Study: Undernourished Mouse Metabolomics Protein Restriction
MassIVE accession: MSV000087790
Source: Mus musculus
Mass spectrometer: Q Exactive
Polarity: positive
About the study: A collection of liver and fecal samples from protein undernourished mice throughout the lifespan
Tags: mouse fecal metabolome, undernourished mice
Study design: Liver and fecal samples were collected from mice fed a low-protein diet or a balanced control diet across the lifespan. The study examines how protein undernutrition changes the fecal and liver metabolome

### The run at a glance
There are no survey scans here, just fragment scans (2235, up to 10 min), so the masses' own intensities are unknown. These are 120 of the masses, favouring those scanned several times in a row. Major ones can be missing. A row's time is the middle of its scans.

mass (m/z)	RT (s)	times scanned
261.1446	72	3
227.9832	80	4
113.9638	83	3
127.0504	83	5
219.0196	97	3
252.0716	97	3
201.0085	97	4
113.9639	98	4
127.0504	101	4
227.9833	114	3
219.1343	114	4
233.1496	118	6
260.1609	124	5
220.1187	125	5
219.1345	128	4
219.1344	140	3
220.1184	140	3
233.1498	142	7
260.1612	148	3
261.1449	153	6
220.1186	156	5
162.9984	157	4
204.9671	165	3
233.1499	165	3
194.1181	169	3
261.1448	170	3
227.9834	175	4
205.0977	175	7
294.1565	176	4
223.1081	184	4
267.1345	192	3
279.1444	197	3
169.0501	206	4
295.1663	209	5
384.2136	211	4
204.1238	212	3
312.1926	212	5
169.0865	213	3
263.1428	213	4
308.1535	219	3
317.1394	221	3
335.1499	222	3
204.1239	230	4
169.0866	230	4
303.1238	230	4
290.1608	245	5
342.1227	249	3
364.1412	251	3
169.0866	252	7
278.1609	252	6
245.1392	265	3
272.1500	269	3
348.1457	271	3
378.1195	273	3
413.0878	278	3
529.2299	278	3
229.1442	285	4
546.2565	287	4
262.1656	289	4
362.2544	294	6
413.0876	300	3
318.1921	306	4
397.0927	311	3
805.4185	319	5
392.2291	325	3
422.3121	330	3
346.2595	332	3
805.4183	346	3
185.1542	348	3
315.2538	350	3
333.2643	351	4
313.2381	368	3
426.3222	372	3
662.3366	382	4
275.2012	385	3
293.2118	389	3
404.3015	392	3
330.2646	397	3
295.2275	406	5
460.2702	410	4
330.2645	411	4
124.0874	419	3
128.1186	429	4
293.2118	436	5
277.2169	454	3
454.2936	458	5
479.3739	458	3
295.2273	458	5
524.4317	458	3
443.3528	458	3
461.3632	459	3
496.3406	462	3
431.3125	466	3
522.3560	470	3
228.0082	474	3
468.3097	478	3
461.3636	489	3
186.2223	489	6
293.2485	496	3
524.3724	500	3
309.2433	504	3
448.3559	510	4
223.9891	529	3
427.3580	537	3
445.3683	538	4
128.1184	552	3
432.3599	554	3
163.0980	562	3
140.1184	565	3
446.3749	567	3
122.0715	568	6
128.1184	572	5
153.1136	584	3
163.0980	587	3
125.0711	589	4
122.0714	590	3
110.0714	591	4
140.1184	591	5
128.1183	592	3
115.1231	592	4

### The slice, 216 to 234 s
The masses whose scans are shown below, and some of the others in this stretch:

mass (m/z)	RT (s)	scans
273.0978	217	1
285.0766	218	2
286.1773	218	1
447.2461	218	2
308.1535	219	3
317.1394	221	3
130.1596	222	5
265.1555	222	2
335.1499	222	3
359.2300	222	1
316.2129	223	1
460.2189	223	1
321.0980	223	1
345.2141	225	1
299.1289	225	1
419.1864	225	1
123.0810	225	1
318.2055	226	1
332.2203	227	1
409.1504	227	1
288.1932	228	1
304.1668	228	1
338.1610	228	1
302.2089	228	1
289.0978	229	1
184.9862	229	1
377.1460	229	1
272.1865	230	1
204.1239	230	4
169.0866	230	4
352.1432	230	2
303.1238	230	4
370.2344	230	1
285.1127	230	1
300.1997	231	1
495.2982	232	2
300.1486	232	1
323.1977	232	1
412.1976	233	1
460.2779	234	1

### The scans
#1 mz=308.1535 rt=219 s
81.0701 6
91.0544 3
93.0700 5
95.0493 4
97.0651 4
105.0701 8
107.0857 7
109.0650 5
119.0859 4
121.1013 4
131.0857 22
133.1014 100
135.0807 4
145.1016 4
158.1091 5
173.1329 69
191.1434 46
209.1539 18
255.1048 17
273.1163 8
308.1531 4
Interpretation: Ranked ion formulas (unconfirmed): C16H23ClN3O+, score 0.11. By mass alone: 173.1329 C13H17+, 133.1014 C10H13+, 131.0857 C10H11+, 107.0857 C8H11+, 105.0701 C8H9+, 81.0701 C6H9+.

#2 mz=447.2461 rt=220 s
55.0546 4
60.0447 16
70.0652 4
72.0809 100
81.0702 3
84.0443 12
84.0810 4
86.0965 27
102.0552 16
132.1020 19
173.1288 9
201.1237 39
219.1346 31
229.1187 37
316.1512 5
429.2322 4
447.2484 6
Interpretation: Likely formula C19H34N4O8 ([M+H]+, ion C19H35N4O8+).
Possible structures for C19H34N4O8 [M+H]+ (probability):
- CC(C)CC(NC(=O)C(CO)NC(=O)C(CCC(=O)O)NC(=O)C(N)C(C)C)C(=O)O (in silico), p=0.19
- not listed, p=0.81
Annotated peaks:
- m/z 55.0546 C4H7+
- m/z 60.0447 C2H6NO+
- m/z 70.0652 C4H8N+
- m/z 72.0809 C4H10N+
- m/z 84.0443 C4H6NO+
- m/z 86.0965 C5H12N+
- m/z 102.0552 C4H8NO2+
- m/z 132.1020 C6H14NO2+
- m/z 173.1288 C8H17N2O2+
- m/z 201.1237 C9H17N2O3+
- m/z 219.1346 C9H19N2O4+
- m/z 229.1187 C10H17N2O4+
- m/z 316.1512 C13H22N3O6+
- m/z 447.2484 precursor

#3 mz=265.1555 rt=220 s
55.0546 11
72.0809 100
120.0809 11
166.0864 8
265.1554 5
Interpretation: Likely Valylphenylalanine, CC(C)C(N)C(=O)NC(Cc1ccccc1)C(=O)O or a close isomer (C14H20N2O3, [M+H]+).
Annotated peaks:
- m/z 55.0546 C4H7+
- m/z 72.0809 C4H10N+
- m/z 120.0809 C8H10N+
- m/z 166.0864 C9H12NO2+
- m/z 265.1554 precursor

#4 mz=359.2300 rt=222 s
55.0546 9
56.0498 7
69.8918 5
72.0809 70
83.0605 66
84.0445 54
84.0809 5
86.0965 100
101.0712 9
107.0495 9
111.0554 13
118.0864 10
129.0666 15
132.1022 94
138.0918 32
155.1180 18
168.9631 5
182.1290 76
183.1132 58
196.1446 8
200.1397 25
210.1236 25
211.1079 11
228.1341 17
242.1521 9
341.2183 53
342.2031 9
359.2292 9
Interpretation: Tentatively Gln-Val-Leu, CC(C)CC(NC(=O)C(NC(=O)C(N)CCC(N)=O)C(C)C)C(=O)O or a related isomer (C16H30N4O5, [M+H]+).
Possible structures for C16H30N4O5 [M+H]+ (probability):
- Gln-Val-Leu, CC(C)CC(NC(=O)C(NC(=O)C(N)CCC(N)=O)C(C)C)C(=O)O, p=0.33
- Gln-Val-Ile, CCC(C)C(NC(=O)C(NC(=O)C(N)CCC(N)=O)C(C)C)C(=O)O, p=0.12
- not listed, p=0.55
Annotated peaks:
- m/z 55.0546 C4H7+
- m/z 56.0498 C3H6N+
- m/z 72.0809 C4H10N+
- m/z 83.0605 C4H7N2+
- m/z 84.0445 C4H6NO+
- m/z 84.0809 C5H10N+
- m/z 86.0965 C5H12N+
- m/z 101.0712 C4H9N2O+
- m/z 107.0495 C7H7O+
- m/z 111.0554 C5H7N2O+
- m/z 118.0864 C5H12NO2+
- m/z 129.0666 C5H9N2O2+
- m/z 132.1022 C6H14NO2+
- m/z 138.0918 C8H12NO+
- m/z 155.1180 C8H15N2O+
- m/z 182.1290 C9H16N3O+
- m/z 183.1132 C9H15N2O2+
- m/z 196.1446 C10H18N3O+
- m/z 200.1397 C9H18N3O2+
- m/z 210.1236 C10H16N3O2+
- m/z 211.1079 C10H15N2O3+
- m/z 228.1341 C10H18N3O3+
- m/z 341.2183 C16H29N4O4+
- m/z 342.2031 C16H28N3O5+
- m/z 359.2292 precursor

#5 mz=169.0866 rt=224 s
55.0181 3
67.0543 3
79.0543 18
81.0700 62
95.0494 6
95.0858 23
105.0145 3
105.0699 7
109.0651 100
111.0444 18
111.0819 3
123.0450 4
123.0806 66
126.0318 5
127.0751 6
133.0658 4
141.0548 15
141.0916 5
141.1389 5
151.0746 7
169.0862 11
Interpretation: Composition C9H13O3+; not identified further.
Annotated peaks:
- m/z 79.0543 C6H7+
- m/z 81.0700 C6H9+
- m/z 95.0494 C6H7O+
- m/z 95.0858 C7H11+
- m/z 105.0699 C8H9+
- m/z 109.0651 C7H9O+
- m/z 111.0444 C6H7O2+
- m/z 123.0806 C8H11O+
- m/z 127.0751 C7H11O2+
- m/z 141.0548 C7H9O3+
- m/z 141.0916 C8H13O2+
- m/z 169.0862 precursor

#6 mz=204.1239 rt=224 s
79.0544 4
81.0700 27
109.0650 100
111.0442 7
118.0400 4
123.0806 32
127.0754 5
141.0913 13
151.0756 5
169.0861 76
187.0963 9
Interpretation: Likely formula C9H14O4 ([M+NH4]+, ion C9H18NO4+). Class: Lactones.
Possible structures for C9H14O4 [M+NH4]+ (probability):
- 3-(2,2-dimethyl-5-oxooxolan-3-yl)propanoic acid, CC1(C)OC(=O)CC1CCC(=O)O, p=0.06
- 3-hydroxy-5,5-dimethyl-3-(2-oxopropyl)oxolan-2-one, CC(=O)CC1(O)CC(C)(C)OC1=O, p=0.04
- not listed, p=0.90
Annotated peaks:
- m/z 81.0700 C6H9+
- m/z 109.0650 C7H9O+
- m/z 111.0442 C6H7O2+
- m/z 123.0806 C8H11O+
- m/z 127.0754 C7H11O2+
- m/z 141.0913 C8H13O2+
- m/z 151.0756 C9H11O2+
- m/z 169.0861 C9H13O3+
- m/z 187.0963 C9H15O4+

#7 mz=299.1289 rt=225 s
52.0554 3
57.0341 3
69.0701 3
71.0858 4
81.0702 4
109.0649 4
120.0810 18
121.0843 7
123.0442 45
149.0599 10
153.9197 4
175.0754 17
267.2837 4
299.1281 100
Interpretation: By mass alone: 123.0442 C7H7O2+, 120.0810 C8H10N+, 109.0649 C7H9O+, 81.0702 C6H9+, 71.0858 C5H11+, 69.0701 C5H9+, 57.0341 C3H5O+.

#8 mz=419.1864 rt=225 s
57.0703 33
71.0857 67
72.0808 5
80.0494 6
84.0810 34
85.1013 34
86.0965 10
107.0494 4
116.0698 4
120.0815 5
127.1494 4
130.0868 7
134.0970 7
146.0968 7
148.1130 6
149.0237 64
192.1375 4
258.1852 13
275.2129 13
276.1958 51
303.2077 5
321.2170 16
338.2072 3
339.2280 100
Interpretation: Ranked ion formulas (unconfirmed): C18H31N2O7S+, score 0.17. Neutral losses: SO3 to 339.2280. By mass alone: 148.1130 C10H14N+, 146.0968 C10H12N+, 134.0970 C9H12N+, 130.0868 C6H12NO2+, 86.0965 C5H12N+, 85.1013 C6H13+, 84.0810 C5H10N+, 80.0494 C5H6N+, 71.0857 C5H11+, 57.0703 C4H9+.

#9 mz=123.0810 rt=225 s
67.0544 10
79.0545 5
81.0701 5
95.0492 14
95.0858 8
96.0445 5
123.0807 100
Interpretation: Likely formula C8H10O ([M+H]+, ion C8H11O+).
Annotated peaks:
- m/z 67.0544 C5H7+
- m/z 79.0545 C6H7+
- m/z 81.0701 C6H9+
- m/z 95.0492 C6H7O+
- m/z 95.0858 C7H11+
- m/z 123.0807 precursor

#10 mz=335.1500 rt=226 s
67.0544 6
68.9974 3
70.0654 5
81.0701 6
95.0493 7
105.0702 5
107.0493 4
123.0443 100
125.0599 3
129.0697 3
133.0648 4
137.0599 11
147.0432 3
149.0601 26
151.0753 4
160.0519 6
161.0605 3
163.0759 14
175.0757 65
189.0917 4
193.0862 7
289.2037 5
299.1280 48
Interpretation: Likely formula C18H22O6 ([M+H]+, ion C18H23O6+).
Annotated peaks:
- m/z 67.0544 C5H7+
- m/z 81.0701 C6H9+
- m/z 95.0493 C6H7O+
- m/z 105.0702 C8H9+
- m/z 123.0443 C7H7O2+
- m/z 137.0599 C8H9O2+
- m/z 149.0601 C9H9O2+
- m/z 163.0759 C10H11O2+
- m/z 175.0757 C11H11O2+
- m/z 193.0862 C11H13O3+
- m/z 299.1280 C18H19O4+

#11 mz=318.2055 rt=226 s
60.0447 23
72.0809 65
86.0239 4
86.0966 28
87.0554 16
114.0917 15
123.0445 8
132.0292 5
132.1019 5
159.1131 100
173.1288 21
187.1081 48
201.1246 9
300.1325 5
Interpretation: By mass alone: 123.0445 C7H7O2+, 114.0917 C6H12NO+, 87.0554 C3H7N2O+, 86.0966 C5H12N+, 72.0809 C4H10N+, 60.0447 C2H6NO+.

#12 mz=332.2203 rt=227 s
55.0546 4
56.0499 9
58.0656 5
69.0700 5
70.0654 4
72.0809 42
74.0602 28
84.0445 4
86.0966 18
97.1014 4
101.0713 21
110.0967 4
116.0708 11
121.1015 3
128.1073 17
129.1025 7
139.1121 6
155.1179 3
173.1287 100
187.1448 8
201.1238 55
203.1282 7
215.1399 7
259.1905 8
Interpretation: Likely formula C15H29N3O5 ([M+H]+, ion C15H30N3O5+).
Possible structures for C15H29N3O5 [M+H]+ (probability):
- Thr-Val-Leu, CC(C)CC(NC(=O)C(NC(=O)C(N)C(C)O)C(C)C)C(=O)O, p=0.20
- Thr-Val-Ile, CCC(C)C(NC(=O)C(NC(=O)C(N)C(C)O)C(C)C)C(=O)O, p=0.14
- not listed, p=0.66
Annotated peaks:
- m/z 55.0546 C4H7+
- m/z 56.0499 C3H6N+
- m/z 58.0656 C3H8N+
- m/z 69.0700 C5H9+
- m/z 72.0809 C4H10N+
- m/z 74.0602 C3H8NO+
- m/z 84.0445 C4H6NO+
- m/z 86.0966 C5H12N+
- m/z 101.0713 C4H9N2O+
- m/z 110.0967 C7H12N+
- m/z 116.0708 C5H10NO2+
- m/z 128.1073 C7H14NO+
- m/z 129.1025 C6H13N2O+
- m/z 139.1121 C9H15O+
- m/z 173.1287 C8H17N2O2+
- m/z 187.1448 C9H19N2O2+
- m/z 201.1238 C9H17N2O3+
- m/z 215.1399 C10H19N2O3+
- m/z 259.1905 C14H27O4+

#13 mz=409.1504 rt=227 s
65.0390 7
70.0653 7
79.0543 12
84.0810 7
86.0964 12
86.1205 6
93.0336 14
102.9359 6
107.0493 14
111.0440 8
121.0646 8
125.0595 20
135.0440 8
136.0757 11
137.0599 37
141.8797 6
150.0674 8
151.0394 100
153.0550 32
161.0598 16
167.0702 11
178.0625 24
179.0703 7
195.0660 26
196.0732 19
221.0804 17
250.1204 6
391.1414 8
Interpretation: By mass alone: 153.0550 C8H9O3+, 136.0757 C8H10NO+, 111.0440 C6H7O2+, 107.0493 C7H7O+, 93.0336 C6H5O+, 86.0964 C5H12N+, 84.0810 C5H10N+, 79.0543 C6H7+, 70.0653 C4H8N+, 65.0390 C5H5+.

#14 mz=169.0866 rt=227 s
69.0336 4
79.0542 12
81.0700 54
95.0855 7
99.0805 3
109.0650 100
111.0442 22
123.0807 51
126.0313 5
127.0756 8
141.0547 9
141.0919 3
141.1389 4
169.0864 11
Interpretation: Appears at about the same time as scan 6, and the two masses fit one molecule, C9H14O4, as [M+NH4]+ there and [M+H-H2O]+ here. That would make the ion C9H13O3+.
Annotated peaks:
- m/z 69.0336 C4H5O+
- m/z 79.0542 C6H7+
- m/z 81.0700 C6H9+
- m/z 95.0855 C7H11+
- m/z 109.0650 C7H9O+
- m/z 111.0442 C6H7O2+
- m/z 123.0807 C8H11O+
- m/z 127.0756 C7H11O2+
- m/z 141.0547 C7H9O3+
- m/z 169.0864 precursor

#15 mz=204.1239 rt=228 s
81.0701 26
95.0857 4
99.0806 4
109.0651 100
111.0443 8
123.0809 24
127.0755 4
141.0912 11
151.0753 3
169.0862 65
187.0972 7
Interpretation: Composition C9H18NO4+; not identified further.
Annotated peaks:
- m/z 81.0701 C6H9+
- m/z 99.0806 C6H11O+
- m/z 109.0651 C7H9O+
- m/z 111.0443 C6H7O2+
- m/z 123.0809 C8H11O+
- m/z 127.0755 C7H11O2+
- m/z 141.0912 C8H13O2+
- m/z 169.0862 C9H13O3+
- m/z 187.0972 C9H15O4+

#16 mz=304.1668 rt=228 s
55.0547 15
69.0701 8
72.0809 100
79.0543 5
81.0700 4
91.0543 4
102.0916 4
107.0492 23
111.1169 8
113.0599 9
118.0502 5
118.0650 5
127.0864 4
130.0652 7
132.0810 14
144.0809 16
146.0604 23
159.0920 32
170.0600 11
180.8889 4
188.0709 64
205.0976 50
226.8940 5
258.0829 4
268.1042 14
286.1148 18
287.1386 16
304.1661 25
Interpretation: Likely Val-trp, CC(C)C(N)C(=O)NC(Cc1c[nH]c2ccccc12)C(=O)O or a close isomer (C16H21N3O3, [M+H]+).
Annotated peaks:
- m/z 55.0547 C4H7+
- m/z 69.0701 C5H9+
- m/z 72.0809 C4H10N+
- m/z 79.0543 C6H7+
- m/z 102.0916 C5H12NO+
- m/z 107.0492 C7H7O+
- m/z 111.1169 C8H15+
- m/z 113.0599 C6H9O2+
- m/z 118.0502 C4H8NO3+
- m/z 118.0650 C8H8N+
- m/z 127.0864 C6H11N2O+
- m/z 130.0652 C9H8N+
- m/z 132.0810 C9H10N+
- m/z 144.0809 C10H10N+
- m/z 146.0604 C9H8NO+
- m/z 159.0920 C10H11N2+
- m/z 170.0600 C11H8NO+
- m/z 188.0709 C11H10NO2+
- m/z 205.0976 C11H13N2O2+
- m/z 287.1386 C16H19N2O3+
- m/z 304.1661 precursor

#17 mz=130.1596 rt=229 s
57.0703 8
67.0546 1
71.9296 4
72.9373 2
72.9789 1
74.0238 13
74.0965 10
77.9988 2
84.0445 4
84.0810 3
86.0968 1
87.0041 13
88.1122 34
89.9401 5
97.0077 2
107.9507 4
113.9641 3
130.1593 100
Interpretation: Composition C8H20N+; not identified further.
Annotated peaks:
- m/z 57.0703 C4H9+
- m/z 74.0965 C4H12N+
- m/z 88.1122 C5H14N+
- m/z 130.1593 precursor

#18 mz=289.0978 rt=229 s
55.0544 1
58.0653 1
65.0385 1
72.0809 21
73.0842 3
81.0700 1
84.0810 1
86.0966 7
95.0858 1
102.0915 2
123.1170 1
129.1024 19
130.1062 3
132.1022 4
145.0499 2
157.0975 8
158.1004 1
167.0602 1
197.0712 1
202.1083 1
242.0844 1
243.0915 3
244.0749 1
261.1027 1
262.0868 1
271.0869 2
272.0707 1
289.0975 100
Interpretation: Tentative composition C18H13N2O2+.

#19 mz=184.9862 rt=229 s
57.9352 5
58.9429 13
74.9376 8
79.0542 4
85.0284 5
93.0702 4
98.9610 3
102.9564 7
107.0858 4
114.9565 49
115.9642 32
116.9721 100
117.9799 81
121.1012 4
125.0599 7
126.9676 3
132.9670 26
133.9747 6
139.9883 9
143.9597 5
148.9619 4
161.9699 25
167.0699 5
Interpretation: Reads as inorganic or metal-containing ion.

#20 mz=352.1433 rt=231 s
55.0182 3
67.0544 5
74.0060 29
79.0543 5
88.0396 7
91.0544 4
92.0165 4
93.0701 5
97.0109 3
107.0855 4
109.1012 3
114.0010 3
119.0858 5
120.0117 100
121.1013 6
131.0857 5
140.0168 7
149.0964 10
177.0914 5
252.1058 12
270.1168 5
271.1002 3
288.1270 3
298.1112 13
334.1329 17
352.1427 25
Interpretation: Likely formula C14H25NO7S ([M+H]+, ion C14H26NO7S+).
Possible structures for C14H25NO7S [M+H]+ (probability):
- NC(CSC(CCCCCCCC(=O)O)C(O)C(=O)O)C(=O)O (in silico), p=0.08
- NC(CSC(C(=O)O)C(O)CCCCCCCC(=O)O)C(=O)O (in silico), p=0.03
- not listed, p=0.89
Annotated peaks:
- m/z 67.0544 C5H7+
- m/z 74.0060 C2H4NS+
- m/z 79.0543 C6H7+
- m/z 88.0396 C3H6NO2+
- m/z 93.0701 C7H9+
- m/z 107.0855 C8H11+
- m/z 119.0858 C9H11+
- m/z 120.0117 C3H6NO2S+
- m/z 121.1013 C9H13+
- m/z 131.0857 C10H11+
- m/z 140.0168 C6H6NOS+
- m/z 149.0964 C10H13O+
- m/z 177.0914 C11H13O2+
- m/z 252.1058 C13H18NO2S+
- m/z 270.1168 C13H20NO3S+
- m/z 298.1112 C14H20NO4S+
- m/z 334.1329 C14H24NO6S+
- m/z 352.1427 precursor

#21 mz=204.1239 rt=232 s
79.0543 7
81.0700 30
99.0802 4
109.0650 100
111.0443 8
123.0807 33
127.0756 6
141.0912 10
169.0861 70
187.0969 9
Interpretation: Composition C9H18NO4+; not identified further.
Annotated peaks:
- m/z 79.0543 C6H7+
- m/z 81.0700 C6H9+
- m/z 99.0802 C6H11O+
- m/z 109.0650 C7H9O+
- m/z 111.0443 C6H7O2+
- m/z 123.0807 C8H11O+
- m/z 127.0756 C7H11O2+
- m/z 141.0912 C8H13O2+
- m/z 169.0861 C9H13O3+
- m/z 187.0969 C9H15O4+

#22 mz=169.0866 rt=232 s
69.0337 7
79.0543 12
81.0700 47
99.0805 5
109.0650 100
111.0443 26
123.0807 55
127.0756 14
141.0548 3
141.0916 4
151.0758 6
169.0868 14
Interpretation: Comes out with scan 6, and the two masses fit one molecule, C9H14O4, as [M+NH4]+ there and [M+H-H2O]+ here. That would make the ion C9H13O3+.
Annotated peaks:
- m/z 69.0337 C4H5O+
- m/z 79.0543 C6H7+
- m/z 81.0700 C6H9+
- m/z 99.0805 C6H11O+
- m/z 109.0650 C7H9O+
- m/z 111.0443 C6H7O2+
- m/z 123.0807 C8H11O+
- m/z 127.0756 C7H11O2+
- m/z 151.0758 C9H11O2+
- m/z 169.0868 precursor

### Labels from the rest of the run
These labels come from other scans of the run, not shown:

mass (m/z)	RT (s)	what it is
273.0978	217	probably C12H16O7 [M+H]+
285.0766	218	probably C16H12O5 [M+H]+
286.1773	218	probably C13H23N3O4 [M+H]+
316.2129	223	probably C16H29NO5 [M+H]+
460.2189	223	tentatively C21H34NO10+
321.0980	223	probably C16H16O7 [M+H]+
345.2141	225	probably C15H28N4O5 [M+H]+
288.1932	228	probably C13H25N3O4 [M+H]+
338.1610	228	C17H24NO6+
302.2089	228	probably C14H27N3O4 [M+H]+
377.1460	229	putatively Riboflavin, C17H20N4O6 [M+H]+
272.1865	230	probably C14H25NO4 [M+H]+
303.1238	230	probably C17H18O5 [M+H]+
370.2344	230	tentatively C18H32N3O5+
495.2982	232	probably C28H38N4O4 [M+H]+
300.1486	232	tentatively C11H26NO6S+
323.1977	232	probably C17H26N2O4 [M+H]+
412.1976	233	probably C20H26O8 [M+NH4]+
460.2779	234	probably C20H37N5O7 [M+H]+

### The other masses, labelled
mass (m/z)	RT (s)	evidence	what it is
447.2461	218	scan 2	probably C19H34N4O8 [M+H]+
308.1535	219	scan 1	not assigned
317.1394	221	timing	probably [M+H-H2O]+ of the molecule that gives 335.1499 (C18H22O6)
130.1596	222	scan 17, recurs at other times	C8H20N+ (perhaps background, or a peak's tail)
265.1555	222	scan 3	likely Valylphenylalanine or an isomer, C14H20N2O3 [M+H]+
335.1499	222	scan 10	probably C18H22O6 [M+H]+
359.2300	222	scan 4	tentatively Gln-Val-Leu or an isomer, C16H30N4O5 [M+H]+
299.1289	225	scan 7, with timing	probably [M+H-2H2O]+ of the molecule that gives 335.1499 (C18H22O6)
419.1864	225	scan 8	not assigned
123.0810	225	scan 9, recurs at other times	probably C8H10O [M+H]+ (perhaps background, or a peak's tail)
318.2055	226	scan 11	not assigned
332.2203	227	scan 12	probably C15H29N3O5 [M+H]+
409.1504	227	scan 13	not assigned
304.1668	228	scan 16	likely Val-trp or an isomer, C16H21N3O3 [M+H]+
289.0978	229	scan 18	tentatively C18H13N2O2+
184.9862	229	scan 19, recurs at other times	probably an inorganic or metal-containing ion (perhaps background, or a peak's tail)
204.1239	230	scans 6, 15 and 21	probably C9H14O4 [M+NH4]+
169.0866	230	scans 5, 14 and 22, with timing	probably [M+H-H2O]+ of the molecule that gives 204.1239 (C9H14O4)
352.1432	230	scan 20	probably C14H25NO7S [M+H]+
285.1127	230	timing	probably [M+H-H2O]+ of the molecule that gives 303.1238 (C17H18O5)
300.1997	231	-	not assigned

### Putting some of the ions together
- At 222 s, 3 masses probably come from one molecule, C18H22O6: 335.1499 [M+H]+, 317.1394 [M+H-H2O]+ and 299.1289 [M+H-2H2O]+.
- At 230 s, 2 masses probably come from one molecule, C9H14O4: 204.1239 [M+NH4]+ and 169.0866 [M+H-H2O]+.
- At 230 s, 2 masses probably come from one molecule, C17H18O5: 303.1238 [M+H]+ and 285.1127 [M+H-H2O]+.